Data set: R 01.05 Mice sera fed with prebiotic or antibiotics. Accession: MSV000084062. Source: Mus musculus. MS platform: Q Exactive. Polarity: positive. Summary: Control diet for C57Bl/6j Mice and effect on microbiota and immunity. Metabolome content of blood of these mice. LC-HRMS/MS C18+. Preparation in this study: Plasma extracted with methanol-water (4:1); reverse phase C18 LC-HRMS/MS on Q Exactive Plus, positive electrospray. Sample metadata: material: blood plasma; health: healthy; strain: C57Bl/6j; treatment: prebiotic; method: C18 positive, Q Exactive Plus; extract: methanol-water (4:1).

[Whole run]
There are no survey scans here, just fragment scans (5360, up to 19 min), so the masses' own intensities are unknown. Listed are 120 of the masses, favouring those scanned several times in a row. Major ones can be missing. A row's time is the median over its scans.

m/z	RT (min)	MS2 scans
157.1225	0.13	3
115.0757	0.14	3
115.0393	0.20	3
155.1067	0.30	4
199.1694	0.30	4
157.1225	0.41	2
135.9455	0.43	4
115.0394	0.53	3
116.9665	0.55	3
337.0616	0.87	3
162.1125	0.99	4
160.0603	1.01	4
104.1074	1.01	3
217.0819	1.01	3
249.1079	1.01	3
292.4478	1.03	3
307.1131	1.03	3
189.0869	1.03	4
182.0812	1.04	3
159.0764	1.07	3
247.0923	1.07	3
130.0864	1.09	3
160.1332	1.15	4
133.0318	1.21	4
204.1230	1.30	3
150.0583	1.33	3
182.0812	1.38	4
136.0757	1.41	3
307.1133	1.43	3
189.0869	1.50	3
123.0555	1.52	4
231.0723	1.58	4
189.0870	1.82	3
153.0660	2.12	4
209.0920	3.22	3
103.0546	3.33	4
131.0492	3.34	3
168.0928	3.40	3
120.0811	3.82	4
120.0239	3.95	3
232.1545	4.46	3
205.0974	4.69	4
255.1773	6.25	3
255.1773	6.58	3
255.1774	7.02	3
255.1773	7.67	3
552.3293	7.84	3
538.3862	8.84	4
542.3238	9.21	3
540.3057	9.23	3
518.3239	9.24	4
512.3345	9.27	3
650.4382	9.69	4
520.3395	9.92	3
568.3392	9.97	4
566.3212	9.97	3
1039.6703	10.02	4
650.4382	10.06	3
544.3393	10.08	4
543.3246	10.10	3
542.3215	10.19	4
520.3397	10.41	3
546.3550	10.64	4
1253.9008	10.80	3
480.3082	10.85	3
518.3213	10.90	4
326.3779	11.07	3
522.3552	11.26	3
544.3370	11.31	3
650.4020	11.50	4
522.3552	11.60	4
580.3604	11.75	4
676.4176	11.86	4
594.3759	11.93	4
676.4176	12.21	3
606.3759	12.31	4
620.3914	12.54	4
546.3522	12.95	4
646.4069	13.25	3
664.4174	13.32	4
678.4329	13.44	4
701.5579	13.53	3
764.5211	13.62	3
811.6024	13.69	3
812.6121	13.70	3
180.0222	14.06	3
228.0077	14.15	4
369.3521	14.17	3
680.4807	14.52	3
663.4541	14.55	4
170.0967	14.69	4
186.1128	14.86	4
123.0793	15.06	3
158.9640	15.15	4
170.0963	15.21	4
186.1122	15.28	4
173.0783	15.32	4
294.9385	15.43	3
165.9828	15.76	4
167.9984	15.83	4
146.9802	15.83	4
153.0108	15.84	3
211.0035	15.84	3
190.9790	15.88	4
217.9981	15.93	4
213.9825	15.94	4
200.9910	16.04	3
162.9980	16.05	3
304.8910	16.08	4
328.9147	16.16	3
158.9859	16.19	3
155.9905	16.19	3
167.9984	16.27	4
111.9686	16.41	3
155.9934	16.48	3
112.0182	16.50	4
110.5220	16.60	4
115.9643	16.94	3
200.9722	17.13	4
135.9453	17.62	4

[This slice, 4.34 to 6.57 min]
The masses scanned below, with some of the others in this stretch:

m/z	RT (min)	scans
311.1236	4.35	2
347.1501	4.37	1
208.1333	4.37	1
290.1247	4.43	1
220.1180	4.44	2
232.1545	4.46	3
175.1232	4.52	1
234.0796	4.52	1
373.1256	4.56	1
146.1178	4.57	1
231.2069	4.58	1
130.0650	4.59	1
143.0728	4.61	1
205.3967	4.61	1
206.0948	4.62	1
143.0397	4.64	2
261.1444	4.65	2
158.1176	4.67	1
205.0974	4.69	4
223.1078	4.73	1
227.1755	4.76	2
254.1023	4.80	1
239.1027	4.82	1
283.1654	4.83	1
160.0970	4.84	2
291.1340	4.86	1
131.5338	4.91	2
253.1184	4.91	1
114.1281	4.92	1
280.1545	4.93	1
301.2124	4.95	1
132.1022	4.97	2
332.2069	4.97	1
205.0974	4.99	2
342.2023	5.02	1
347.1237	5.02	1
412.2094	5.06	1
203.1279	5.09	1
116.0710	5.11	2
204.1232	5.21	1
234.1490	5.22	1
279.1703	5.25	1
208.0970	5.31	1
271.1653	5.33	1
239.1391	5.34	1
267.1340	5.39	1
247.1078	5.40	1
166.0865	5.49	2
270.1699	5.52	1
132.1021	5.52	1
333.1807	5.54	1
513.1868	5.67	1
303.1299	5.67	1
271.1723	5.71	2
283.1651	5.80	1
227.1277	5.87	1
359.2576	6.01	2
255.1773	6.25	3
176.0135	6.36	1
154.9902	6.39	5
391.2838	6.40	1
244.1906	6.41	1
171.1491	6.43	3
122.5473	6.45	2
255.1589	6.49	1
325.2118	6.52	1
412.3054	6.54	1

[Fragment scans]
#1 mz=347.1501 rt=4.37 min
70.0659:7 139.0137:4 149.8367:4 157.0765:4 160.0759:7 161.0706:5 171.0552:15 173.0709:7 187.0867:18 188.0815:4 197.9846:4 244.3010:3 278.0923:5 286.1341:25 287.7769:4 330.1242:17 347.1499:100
Likely formula C20H18N4O2 ([M+H]+, ion C20H19N4O2+).
Peak formulas, by exact mass:
  70.0659 = C4H8N+
  157.0765 = C10H9N2+ (C10H10N2O2 lost)
  160.0759 = C10H10NO+ (C10H9N3O lost)
  161.0706 = C9H9N2O+ (C11H10N2O lost)
  171.0552 = C10H7N2O+ (C10H12N2O lost)
  173.0709 = C10H9N2O+ (C10H10N2O lost)
  187.0867 = C11H11N2O+ (C9H8N2O lost)
  286.1341 = C19H16N3+ (CH3NO2 lost)
  330.1242 = C20H16N3O2+ (NH3 lost)
  347.1499 = precursor

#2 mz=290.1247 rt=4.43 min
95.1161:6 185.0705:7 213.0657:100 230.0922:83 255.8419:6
Likely formula C13H15N5O3 ([M+H]+, ion C13H16N5O3+).

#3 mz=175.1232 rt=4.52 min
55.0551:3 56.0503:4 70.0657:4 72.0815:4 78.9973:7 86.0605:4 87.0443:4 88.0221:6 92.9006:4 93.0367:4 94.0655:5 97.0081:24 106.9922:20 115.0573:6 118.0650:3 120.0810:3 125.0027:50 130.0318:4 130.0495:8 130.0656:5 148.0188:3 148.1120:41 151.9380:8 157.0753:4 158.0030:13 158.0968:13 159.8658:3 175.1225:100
Ion formula probably C11H15N2+. May be an in-source fragment.

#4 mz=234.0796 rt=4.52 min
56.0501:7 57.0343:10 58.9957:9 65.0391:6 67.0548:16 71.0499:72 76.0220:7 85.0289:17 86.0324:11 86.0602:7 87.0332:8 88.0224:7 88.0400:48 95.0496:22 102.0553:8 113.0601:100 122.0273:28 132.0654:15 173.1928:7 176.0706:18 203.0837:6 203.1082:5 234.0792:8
Ion formula probably C9H16NO4S+. Likely class: Carboxylic acids and derivatives.
Peak formulas, by exact mass:
  56.0501 = C3H6N+ (C6H10O4S lost)
  57.0343 = C3H5O+ (C6H11NO3S lost)
  58.9957 = C2H3S+ (C7H13NO4 lost)
  65.0391 = C5H5+ (C4H11NO4S lost)
  67.0548 = C5H7+ (C4H9NO4S lost)
  71.0499 = C4H7O+ (C5H9NO3S lost)
  76.0220 = C2H6NS+ (C7H10O4 lost)
  85.0289 = C4H5O2+ (C5H11NO2S lost)
  86.0602 = C4H8NO+ (C5H8O3S lost)
  88.0224 = C3H6NS+ (C6H10O4 lost)
  88.0400 = C3H6NO2+ (C6H10O2S lost)
  95.0496 = C6H7O+ (C3H9NO3S lost)
  102.0553 = C4H8NO2+ (C5H8O2S lost)
  113.0601 = C6H9O2+ (C3H7NO2S lost)
  122.0273 = C3H8NO2S+ (C6H8O2 lost)
  132.0654 = C5H10NO3+ (C4H6OS lost)
  234.0792 = precursor

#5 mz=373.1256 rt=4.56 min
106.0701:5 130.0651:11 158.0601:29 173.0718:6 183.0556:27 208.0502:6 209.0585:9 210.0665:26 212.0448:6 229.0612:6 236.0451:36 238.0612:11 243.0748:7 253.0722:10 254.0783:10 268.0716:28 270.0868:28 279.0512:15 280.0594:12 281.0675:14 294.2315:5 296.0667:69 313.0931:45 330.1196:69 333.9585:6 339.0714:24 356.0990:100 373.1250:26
Ion formula probably C16H17N6O5+.
Peak formulas, by exact mass:
  130.0651 = C9H8N+
  158.0601 = C10H8NO+
  173.0718 = C10H9N2O+
  183.0556 = C11H7N2O+ (C5H10N4O4 lost)
  210.0665 = C12H8N3O+ (C4H9N3O4 lost)
  229.0612 = C12H9N2O3+ (C4H8N4O2 lost)
  238.0612 = C13H8N3O2+ (C3H9N3O3 lost)
  253.0722 = C13H9N4O2+ (C3H8N2O3 lost)
  254.0783 = C10H12N3O5+ (C6H5N3 lost)
  270.0868 = C12H10N6O2+•
  280.0594 = C14H8N4O3+•
  281.0675 = C14H9N4O3+ (C2H8N2O2 lost)
  313.0931 = C15H13N4O4+ (CH4N2O lost)
  330.1196 = C15H16N5O4+ (HNCO lost)
  356.0990 = C16H14N5O5+ (NH3 lost)
  373.1250 = precursor

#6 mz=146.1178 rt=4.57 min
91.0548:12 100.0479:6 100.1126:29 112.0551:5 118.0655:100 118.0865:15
Composition C7H16NO2+; not identified further. Much of the strong signal is not assigned to this ion.

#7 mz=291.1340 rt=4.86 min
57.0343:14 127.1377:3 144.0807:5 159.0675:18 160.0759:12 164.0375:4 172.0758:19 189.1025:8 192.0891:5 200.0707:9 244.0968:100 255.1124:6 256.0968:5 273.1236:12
Likely formula C15H18N2O4 ([M+H]+, ion C15H19N2O4+). Likely class: Indoles and derivatives.
Peak formulas, by exact mass:
  57.0343 = C3H5O+
  144.0807 = C10H10N+ (C5H9NO4 lost)
  160.0759 = C10H10NO+ (C5H9NO3 lost)
  172.0758 = C11H10NO+ (C4H9NO3 lost)
  189.1025 = C11H13N2O+ (C4H6O3 lost)
  200.0707 = C12H10NO2+ (C3H9NO2 lost)
  244.0968 = C14H14NO3+ (CH5NO lost)
  256.0968 = C15H14NO3+ (H2O + NH3 lost)
  273.1236 = C15H17N2O3+ (H2O lost)

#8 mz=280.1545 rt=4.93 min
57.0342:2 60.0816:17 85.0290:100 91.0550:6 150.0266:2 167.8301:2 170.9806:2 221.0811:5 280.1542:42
Composition C15H22NO4+; not identified further. Likely class: Fatty Acyls.
Peak formulas, by exact mass:
  60.0816 = C3H10N+
  85.0290 = C4H5O2+ (C11H17NO2 lost)
  91.0550 = C7H7+ (C8H15NO4 lost)
  221.0811 = C12H13O4+ (C3H9N lost)
  280.1542 = precursor

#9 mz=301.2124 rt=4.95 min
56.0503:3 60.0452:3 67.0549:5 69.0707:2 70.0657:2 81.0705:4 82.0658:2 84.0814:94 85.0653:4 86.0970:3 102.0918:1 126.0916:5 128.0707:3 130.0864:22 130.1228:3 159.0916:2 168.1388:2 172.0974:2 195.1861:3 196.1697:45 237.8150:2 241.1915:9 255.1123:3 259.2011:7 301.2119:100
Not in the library, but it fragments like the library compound (CCCCCCNCCCCC(NC(C)=O)C(=O)O) offset by +27.9949 = +CO. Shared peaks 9, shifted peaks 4. Formula C15H28N2O4, [M+H]+. The formula is firmer than the structure.
Peak formulas, by exact mass:
  60.0452 = C2H6NO+
  67.0549 = C5H7+
  81.0705 = C6H9+
  84.0814 = C5H10N+
  85.0653 = C5H9O+
  86.0970 = C5H12N+
  126.0916 = C7H12NO+ (C8H17NO3 lost)
  130.0864 = C6H12NO2+ (C9H17NO2 lost)
  130.1228 = C7H16NO+ (C8H13NO3 lost)
  172.0974 = C8H14NO3+ (C7H15NO lost)
  196.1697 = C12H22NO+ (C3H7NO3 lost)
  241.1915 = C13H25N2O2+ (C2H4O2 lost)
  301.2119 = precursor

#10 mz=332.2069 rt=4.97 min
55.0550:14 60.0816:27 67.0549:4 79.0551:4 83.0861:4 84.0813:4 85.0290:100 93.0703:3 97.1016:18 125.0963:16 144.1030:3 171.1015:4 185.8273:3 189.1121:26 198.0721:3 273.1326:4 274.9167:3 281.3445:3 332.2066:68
acylcarnitine; CAR 9:1;O2; C16H29NO6; [M+H]+.
Peak formulas, by exact mass:
  55.0550 = C4H7+
  60.0816 = C3H10N+
  79.0551 = C6H7+
  83.0861 = C6H11+
  84.0813 = C5H10N+
  85.0290 = C4H5O2+
  97.1016 = C7H13+
  125.0963 = C8H13O+
  171.1015 = C9H15O3+ (C7H15NO3 lost)
  189.1121 = C9H17O4+ (C7H13NO2 lost)
  332.2066 = precursor

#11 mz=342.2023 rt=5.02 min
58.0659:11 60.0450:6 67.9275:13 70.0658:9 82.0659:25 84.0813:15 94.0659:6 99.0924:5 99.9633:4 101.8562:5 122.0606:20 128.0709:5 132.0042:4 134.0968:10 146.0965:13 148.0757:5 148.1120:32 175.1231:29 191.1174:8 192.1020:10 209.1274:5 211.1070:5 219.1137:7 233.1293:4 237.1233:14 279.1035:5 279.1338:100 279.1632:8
Likely formula C16H24N2O5 ([M+NH4]+, ion C16H28N3O5+).
Candidates for C16H24N2O5 [M+NH4]+, with the chance of each:
  CCOCc1ccc(C=O)n1CCCCC(NC(C)=O)C(=O)O (in silico) (0.22)
  not listed (0.78)
Peak formulas, by exact mass:
  58.0659 = C3H8N+
  60.0450 = C2H6NO+
  70.0658 = C4H8N+
  82.0659 = C5H8N+
  84.0813 = C5H10N+
  94.0659 = C6H8N+
  99.0924 = C5H11N2+
  122.0606 = C7H8NO+
  128.0709 = C6H10NO2+
  134.0968 = C9H12N+
  146.0965 = C10H12N+ (C6H16N2O5 lost)
  148.0757 = C9H10NO+ (C7H18N2O4 lost)
  148.1120 = C10H14N+ (C6H14N2O5 lost)
  175.1231 = C11H15N2+ (C5H13NO5 lost)
  192.1020 = C11H14NO2+ (C5H14N2O3 lost)
  233.1293 = C13H17N2O2+
  237.1233 = C12H17N2O3+ (C4H11NO2 lost)

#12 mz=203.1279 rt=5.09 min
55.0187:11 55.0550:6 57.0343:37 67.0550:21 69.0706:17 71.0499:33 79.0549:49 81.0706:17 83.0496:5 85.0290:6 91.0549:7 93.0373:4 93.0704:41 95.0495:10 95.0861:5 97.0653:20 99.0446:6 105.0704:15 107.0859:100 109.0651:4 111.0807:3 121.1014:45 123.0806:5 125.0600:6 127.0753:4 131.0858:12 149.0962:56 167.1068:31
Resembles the [M+H]+ spectrum of Decarestrictine D (CC1CC(O)C=CC(O)C(O)CC(=O)O1, m/z 217.1071); the precursor differs by +H2 -O. (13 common, 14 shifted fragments) So [M+H]+ of C10H18O4. The link is tentative.
Peak formulas, by exact mass:
  55.0187 = C3H3O+ (C7H16O3 lost)
  55.0550 = C4H7+ (C6H12O4 lost)
  57.0343 = C3H5O+ (C7H14O3 lost)
  67.0550 = C5H7+ (C5H12O4 lost)
  69.0706 = C5H9+ (C5H10O4 lost)
  71.0499 = C4H7O+ (C6H12O3 lost)
  79.0549 = C6H7+
  81.0706 = C6H9+ (C4H10O4 lost)
  83.0496 = C5H7O+ (C5H12O3 lost)
  85.0290 = C4H5O2+ (C6H14O2 lost)
  91.0549 = C7H7+
  93.0704 = C7H9+
  95.0495 = C6H7O+
  95.0861 = C7H11+ (C3H8O4 lost)
  97.0653 = C6H9O+ (C4H10O3 lost)
  105.0704 = C8H9+
  107.0859 = C8H11+
  109.0651 = C7H9O+
  111.0807 = C7H11O+ (C3H8O3 lost)
  121.1014 = C9H13+
  123.0806 = C8H11O+
  125.0600 = C7H9O2+
  131.0858 = C10H11+
  149.0962 = C10H13O+ (3 H2O lost)
  167.1068 = C10H15O2+ (2 H2O lost)

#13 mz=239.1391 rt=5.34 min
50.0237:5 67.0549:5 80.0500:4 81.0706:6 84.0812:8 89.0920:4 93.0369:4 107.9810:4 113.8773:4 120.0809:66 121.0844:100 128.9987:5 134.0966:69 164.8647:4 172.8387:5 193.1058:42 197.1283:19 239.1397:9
Likely formula C12H18N2O3 ([M+H]+, ion C12H19N2O3+). A better scan would help confirm this.
Candidates for C12H18N2O3 [M+H]+, with the chance of each:
  CC(=O)NC(CCCCn1cccc1)C(=O)O (in silico) (0.18)
  not listed (0.82)
Peak formulas, by exact mass:
  67.0549 = C5H7+ (C7H12N2O3 lost)
  80.0500 = C5H6N+ (C7H13NO3 lost)
  81.0706 = C6H9+ (C6H10N2O3 lost)
  84.0812 = C5H10N+ (C7H9NO3 lost)
  120.0809 = C8H10N+ (C4H9NO3 lost)
  134.0966 = C9H12N+ (C3H7NO3 lost)
  197.1283 = C10H17N2O2+ (C2H2O lost)
  239.1397 = precursor

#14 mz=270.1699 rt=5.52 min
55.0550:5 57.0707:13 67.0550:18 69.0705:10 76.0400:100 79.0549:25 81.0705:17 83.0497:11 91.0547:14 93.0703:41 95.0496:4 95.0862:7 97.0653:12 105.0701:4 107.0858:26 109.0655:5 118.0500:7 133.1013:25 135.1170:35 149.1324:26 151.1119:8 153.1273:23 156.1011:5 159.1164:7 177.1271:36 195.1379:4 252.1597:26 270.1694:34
Likely formula C14H23NO4 ([M+H]+, ion C14H24NO4+).
Candidates for C14H23NO4 [M+H]+, with the chance of each:
  CCCCCC1C(=O)CCC1CC(=O)NCC(=O)O (in silico) (0.12)
  not listed (0.88)
Peak formulas, by exact mass:
  55.0550 = C4H7+
  57.0707 = C4H9+
  67.0550 = C5H7+
  69.0705 = C5H9+
  76.0400 = C2H6NO2+ (C12H18O2 lost)
  79.0549 = C6H7+ (C8H17NO4 lost)
  81.0705 = C6H9+ (C8H15NO4 lost)
  83.0497 = C5H7O+ (C9H17NO3 lost)
  91.0547 = C7H7+ (C7H17NO4 lost)
  93.0703 = C7H9+ (C7H15NO4 lost)
  95.0496 = C6H7O+ (C8H17NO3 lost)
  95.0862 = C7H11+ (C7H13NO4 lost)
  97.0653 = C6H9O+ (C8H15NO3 lost)
  105.0701 = C8H9+ (C6H15NO4 lost)
  107.0858 = C8H11+ (C6H13NO4 lost)
  109.0655 = C7H9O+ (C7H15NO3 lost)
  118.0500 = C4H8NO3+ (C10H16O lost)
  133.1013 = C10H13+ (C4H11NO4 lost)
  135.1170 = C10H15+ (C4H9NO4 lost)
  149.1324 = C11H17+ (C3H7NO4 lost)
  151.1119 = C10H15O+ (C4H9NO3 lost)
  153.1273 = C10H17O+ (C4H7NO3 lost)
  177.1271 = C12H17O+ (C2H7NO3 lost)
  195.1379 = C12H19O2+ (C2H5NO2 lost)
  252.1597 = C14H22NO3+ (H2O lost)
  270.1694 = precursor

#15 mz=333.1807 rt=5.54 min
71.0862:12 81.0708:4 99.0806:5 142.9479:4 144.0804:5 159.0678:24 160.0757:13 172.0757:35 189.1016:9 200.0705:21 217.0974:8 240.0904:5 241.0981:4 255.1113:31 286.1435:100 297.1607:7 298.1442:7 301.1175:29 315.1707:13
Likely formula C18H24N2O4 ([M+H]+, ion C18H25N2O4+).

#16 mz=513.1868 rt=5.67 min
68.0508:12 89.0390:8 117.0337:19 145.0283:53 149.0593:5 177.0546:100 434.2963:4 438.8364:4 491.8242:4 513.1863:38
Low-mass fragments fit 89.0390 C7H5+. Tentative formulas, best first: C26H29N2O9+ 0.30.

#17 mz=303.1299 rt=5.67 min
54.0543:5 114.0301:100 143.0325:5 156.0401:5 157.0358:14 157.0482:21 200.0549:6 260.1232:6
Tentative formulas, best first: C11H19N4O6+ 0.54. Top candidate: [M+H]+ of C11H18N4O6. Under C11H19N4O6+: assigned ions: 157.0358 C4H5N4O3+, 156.0401 C5H6N3O3+, 114.0301 C3H4N3O2+.

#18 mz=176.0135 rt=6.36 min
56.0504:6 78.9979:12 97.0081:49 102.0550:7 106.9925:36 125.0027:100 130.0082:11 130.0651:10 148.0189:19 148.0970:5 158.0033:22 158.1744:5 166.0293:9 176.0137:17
Losses from the precursor: H2O to 158.0033, CO to 148.0189, CH2O2 to 130.0082.

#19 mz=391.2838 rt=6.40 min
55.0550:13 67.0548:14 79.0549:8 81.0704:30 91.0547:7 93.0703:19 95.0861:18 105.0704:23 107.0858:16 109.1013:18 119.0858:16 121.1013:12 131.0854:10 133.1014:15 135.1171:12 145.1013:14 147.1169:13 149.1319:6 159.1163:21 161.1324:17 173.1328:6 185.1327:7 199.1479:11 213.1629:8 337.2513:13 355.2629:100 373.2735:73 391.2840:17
Composition C24H39O4+; not identified further. Likely class: Steroids and steroid derivatives.
Peak formulas, by exact mass:
  55.0550 = C4H7+
  67.0548 = C5H7+
  79.0549 = C6H7+
  81.0704 = C6H9+
  91.0547 = C7H7+
  93.0703 = C7H9+
  95.0861 = C7H11+
  105.0704 = C8H9+
  107.0858 = C8H11+
  109.1013 = C8H13+
  119.0858 = C9H11+
  121.1013 = C9H13+
  131.0854 = C10H11+
  133.1014 = C10H13+
  135.1171 = C10H15+
  145.1013 = C11H13+
  147.1169 = C11H15+
  161.1324 = C12H17+
  173.1328 = C13H17+
  185.1327 = C14H17+
  391.2840 = precursor

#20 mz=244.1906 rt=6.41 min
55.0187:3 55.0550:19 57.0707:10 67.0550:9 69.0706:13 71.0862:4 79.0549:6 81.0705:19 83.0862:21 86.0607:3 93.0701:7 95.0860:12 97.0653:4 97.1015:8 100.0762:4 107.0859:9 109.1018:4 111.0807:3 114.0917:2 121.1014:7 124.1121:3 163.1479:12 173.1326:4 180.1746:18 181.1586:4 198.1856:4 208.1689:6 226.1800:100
Likely formula C13H25NO3 ([M+H]+, ion C13H26NO3+).
Candidates for C13H25NO3 [M+H]+, with the chance of each:
  13-amino-13-oxotridecanoic acid, NC(=O)CCCCCCCCCCCC(=O)O (in silico) (0.21)
  not listed (0.79)
Peak formulas, by exact mass:
  55.0550 = C4H7+ (C9H19NO3 lost)
  57.0707 = C4H9+ (C9H17NO3 lost)
  67.0550 = C5H7+ (C8H19NO3 lost)
  69.0706 = C5H9+ (C8H17NO3 lost)
  79.0549 = C6H7+
  81.0705 = C6H9+ (C7H17NO3 lost)
  83.0862 = C6H11+ (C7H15NO3 lost)
  93.0701 = C7H9+
  95.0860 = C7H11+ (C6H15NO3 lost)
  97.0653 = C6H9O+ (C7H17NO2 lost)
  97.1015 = C7H13+ (C6H13NO3 lost)
  107.0859 = C8H11+
  121.1014 = C9H13+
  163.1479 = C12H19+
  173.1326 = C13H17+
  180.1746 = C12H22N+ (CH2O2 + H2O lost)
  198.1856 = C12H24NO+ (CH2O2 lost)

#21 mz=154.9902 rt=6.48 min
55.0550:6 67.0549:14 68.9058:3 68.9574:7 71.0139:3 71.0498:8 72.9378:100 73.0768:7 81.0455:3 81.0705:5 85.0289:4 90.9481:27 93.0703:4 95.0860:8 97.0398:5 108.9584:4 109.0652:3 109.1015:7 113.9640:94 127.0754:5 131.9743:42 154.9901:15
Probably not a sample metabolite as such: iron adduct ion, FeC4H7N2O+.

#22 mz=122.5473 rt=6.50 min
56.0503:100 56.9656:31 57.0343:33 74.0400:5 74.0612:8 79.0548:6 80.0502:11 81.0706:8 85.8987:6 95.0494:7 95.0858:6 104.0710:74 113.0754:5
Unassigned.

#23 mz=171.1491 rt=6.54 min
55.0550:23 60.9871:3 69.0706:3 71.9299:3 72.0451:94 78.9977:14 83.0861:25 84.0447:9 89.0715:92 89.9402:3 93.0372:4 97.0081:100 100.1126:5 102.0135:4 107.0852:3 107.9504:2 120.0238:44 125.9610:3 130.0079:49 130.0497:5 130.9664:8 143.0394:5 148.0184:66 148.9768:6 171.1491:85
Likely formula C9H18N2O ([M+H]+, ion C9H19N2O+).

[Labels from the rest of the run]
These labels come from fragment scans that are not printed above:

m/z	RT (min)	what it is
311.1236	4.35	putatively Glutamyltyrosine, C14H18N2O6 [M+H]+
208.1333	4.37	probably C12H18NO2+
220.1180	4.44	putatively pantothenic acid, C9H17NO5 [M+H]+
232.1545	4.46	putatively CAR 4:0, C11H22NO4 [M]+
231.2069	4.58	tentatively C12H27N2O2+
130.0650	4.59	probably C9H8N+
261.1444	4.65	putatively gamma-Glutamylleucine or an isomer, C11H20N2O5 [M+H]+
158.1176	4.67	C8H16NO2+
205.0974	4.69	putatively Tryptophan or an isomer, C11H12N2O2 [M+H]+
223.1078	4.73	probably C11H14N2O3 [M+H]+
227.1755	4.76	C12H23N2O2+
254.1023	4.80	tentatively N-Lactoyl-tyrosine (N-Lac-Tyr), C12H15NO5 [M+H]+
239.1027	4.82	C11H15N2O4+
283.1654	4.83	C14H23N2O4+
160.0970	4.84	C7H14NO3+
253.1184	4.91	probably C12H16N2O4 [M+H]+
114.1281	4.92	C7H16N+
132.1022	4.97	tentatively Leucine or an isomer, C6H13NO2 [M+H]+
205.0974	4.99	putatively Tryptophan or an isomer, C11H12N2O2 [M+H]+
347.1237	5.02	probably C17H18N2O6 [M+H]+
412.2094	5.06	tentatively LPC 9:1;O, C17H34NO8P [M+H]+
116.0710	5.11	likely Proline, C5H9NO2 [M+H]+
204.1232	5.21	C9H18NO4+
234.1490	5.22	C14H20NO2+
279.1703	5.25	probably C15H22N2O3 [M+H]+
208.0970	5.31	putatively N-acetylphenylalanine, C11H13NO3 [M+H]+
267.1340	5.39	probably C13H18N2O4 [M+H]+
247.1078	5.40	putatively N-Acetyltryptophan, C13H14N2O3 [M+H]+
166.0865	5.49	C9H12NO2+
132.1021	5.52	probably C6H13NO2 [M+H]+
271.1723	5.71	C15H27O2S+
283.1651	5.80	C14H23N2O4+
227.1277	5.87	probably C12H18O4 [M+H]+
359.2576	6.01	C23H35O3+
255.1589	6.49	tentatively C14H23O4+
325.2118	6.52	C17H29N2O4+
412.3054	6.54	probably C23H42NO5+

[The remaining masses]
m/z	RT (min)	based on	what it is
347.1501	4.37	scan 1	probably C20H18N4O2 [M+H]+
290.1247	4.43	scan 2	probably C13H15N5O3 [M+H]+
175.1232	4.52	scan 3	tentatively C11H15N2+
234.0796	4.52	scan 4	tentatively C9H16NO4S+
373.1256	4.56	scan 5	tentatively C16H17N6O5+
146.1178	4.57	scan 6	probably C7H16NO2+ (the spectrum may be mixed)
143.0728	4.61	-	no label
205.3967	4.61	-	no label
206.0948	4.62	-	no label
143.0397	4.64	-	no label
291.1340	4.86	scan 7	probably C15H18N2O4 [M+H]+
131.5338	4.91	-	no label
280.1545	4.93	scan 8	C15H22NO4+
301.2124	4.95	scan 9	probably C15H28N2O4 [M+H]+
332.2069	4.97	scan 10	CAR 9:1;O2, C16H29NO6 [M+H]+
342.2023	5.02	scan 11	probably C16H24N2O5 [M+NH4]+
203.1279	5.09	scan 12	probably C10H18O4 [M+H]+
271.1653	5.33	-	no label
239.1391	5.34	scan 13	probably C12H18N2O3 [M+H]+
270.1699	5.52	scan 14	probably C14H23NO4 [M+H]+
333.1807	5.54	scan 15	probably C18H24N2O4 [M+H]+
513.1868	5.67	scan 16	no label
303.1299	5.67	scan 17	no label
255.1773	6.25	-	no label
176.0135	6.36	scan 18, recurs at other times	no label (perhaps background, or a peak's tail)
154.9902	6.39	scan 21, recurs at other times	probably an iron adduct ion (perhaps background, or a peak's tail)
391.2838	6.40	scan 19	C24H39O4+
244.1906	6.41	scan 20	probably C13H25NO3 [M+H]+
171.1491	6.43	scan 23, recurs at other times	probably C9H18N2O [M+H]+ (perhaps background, or a peak's tail)
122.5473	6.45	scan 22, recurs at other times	no label (perhaps background, or a peak's tail)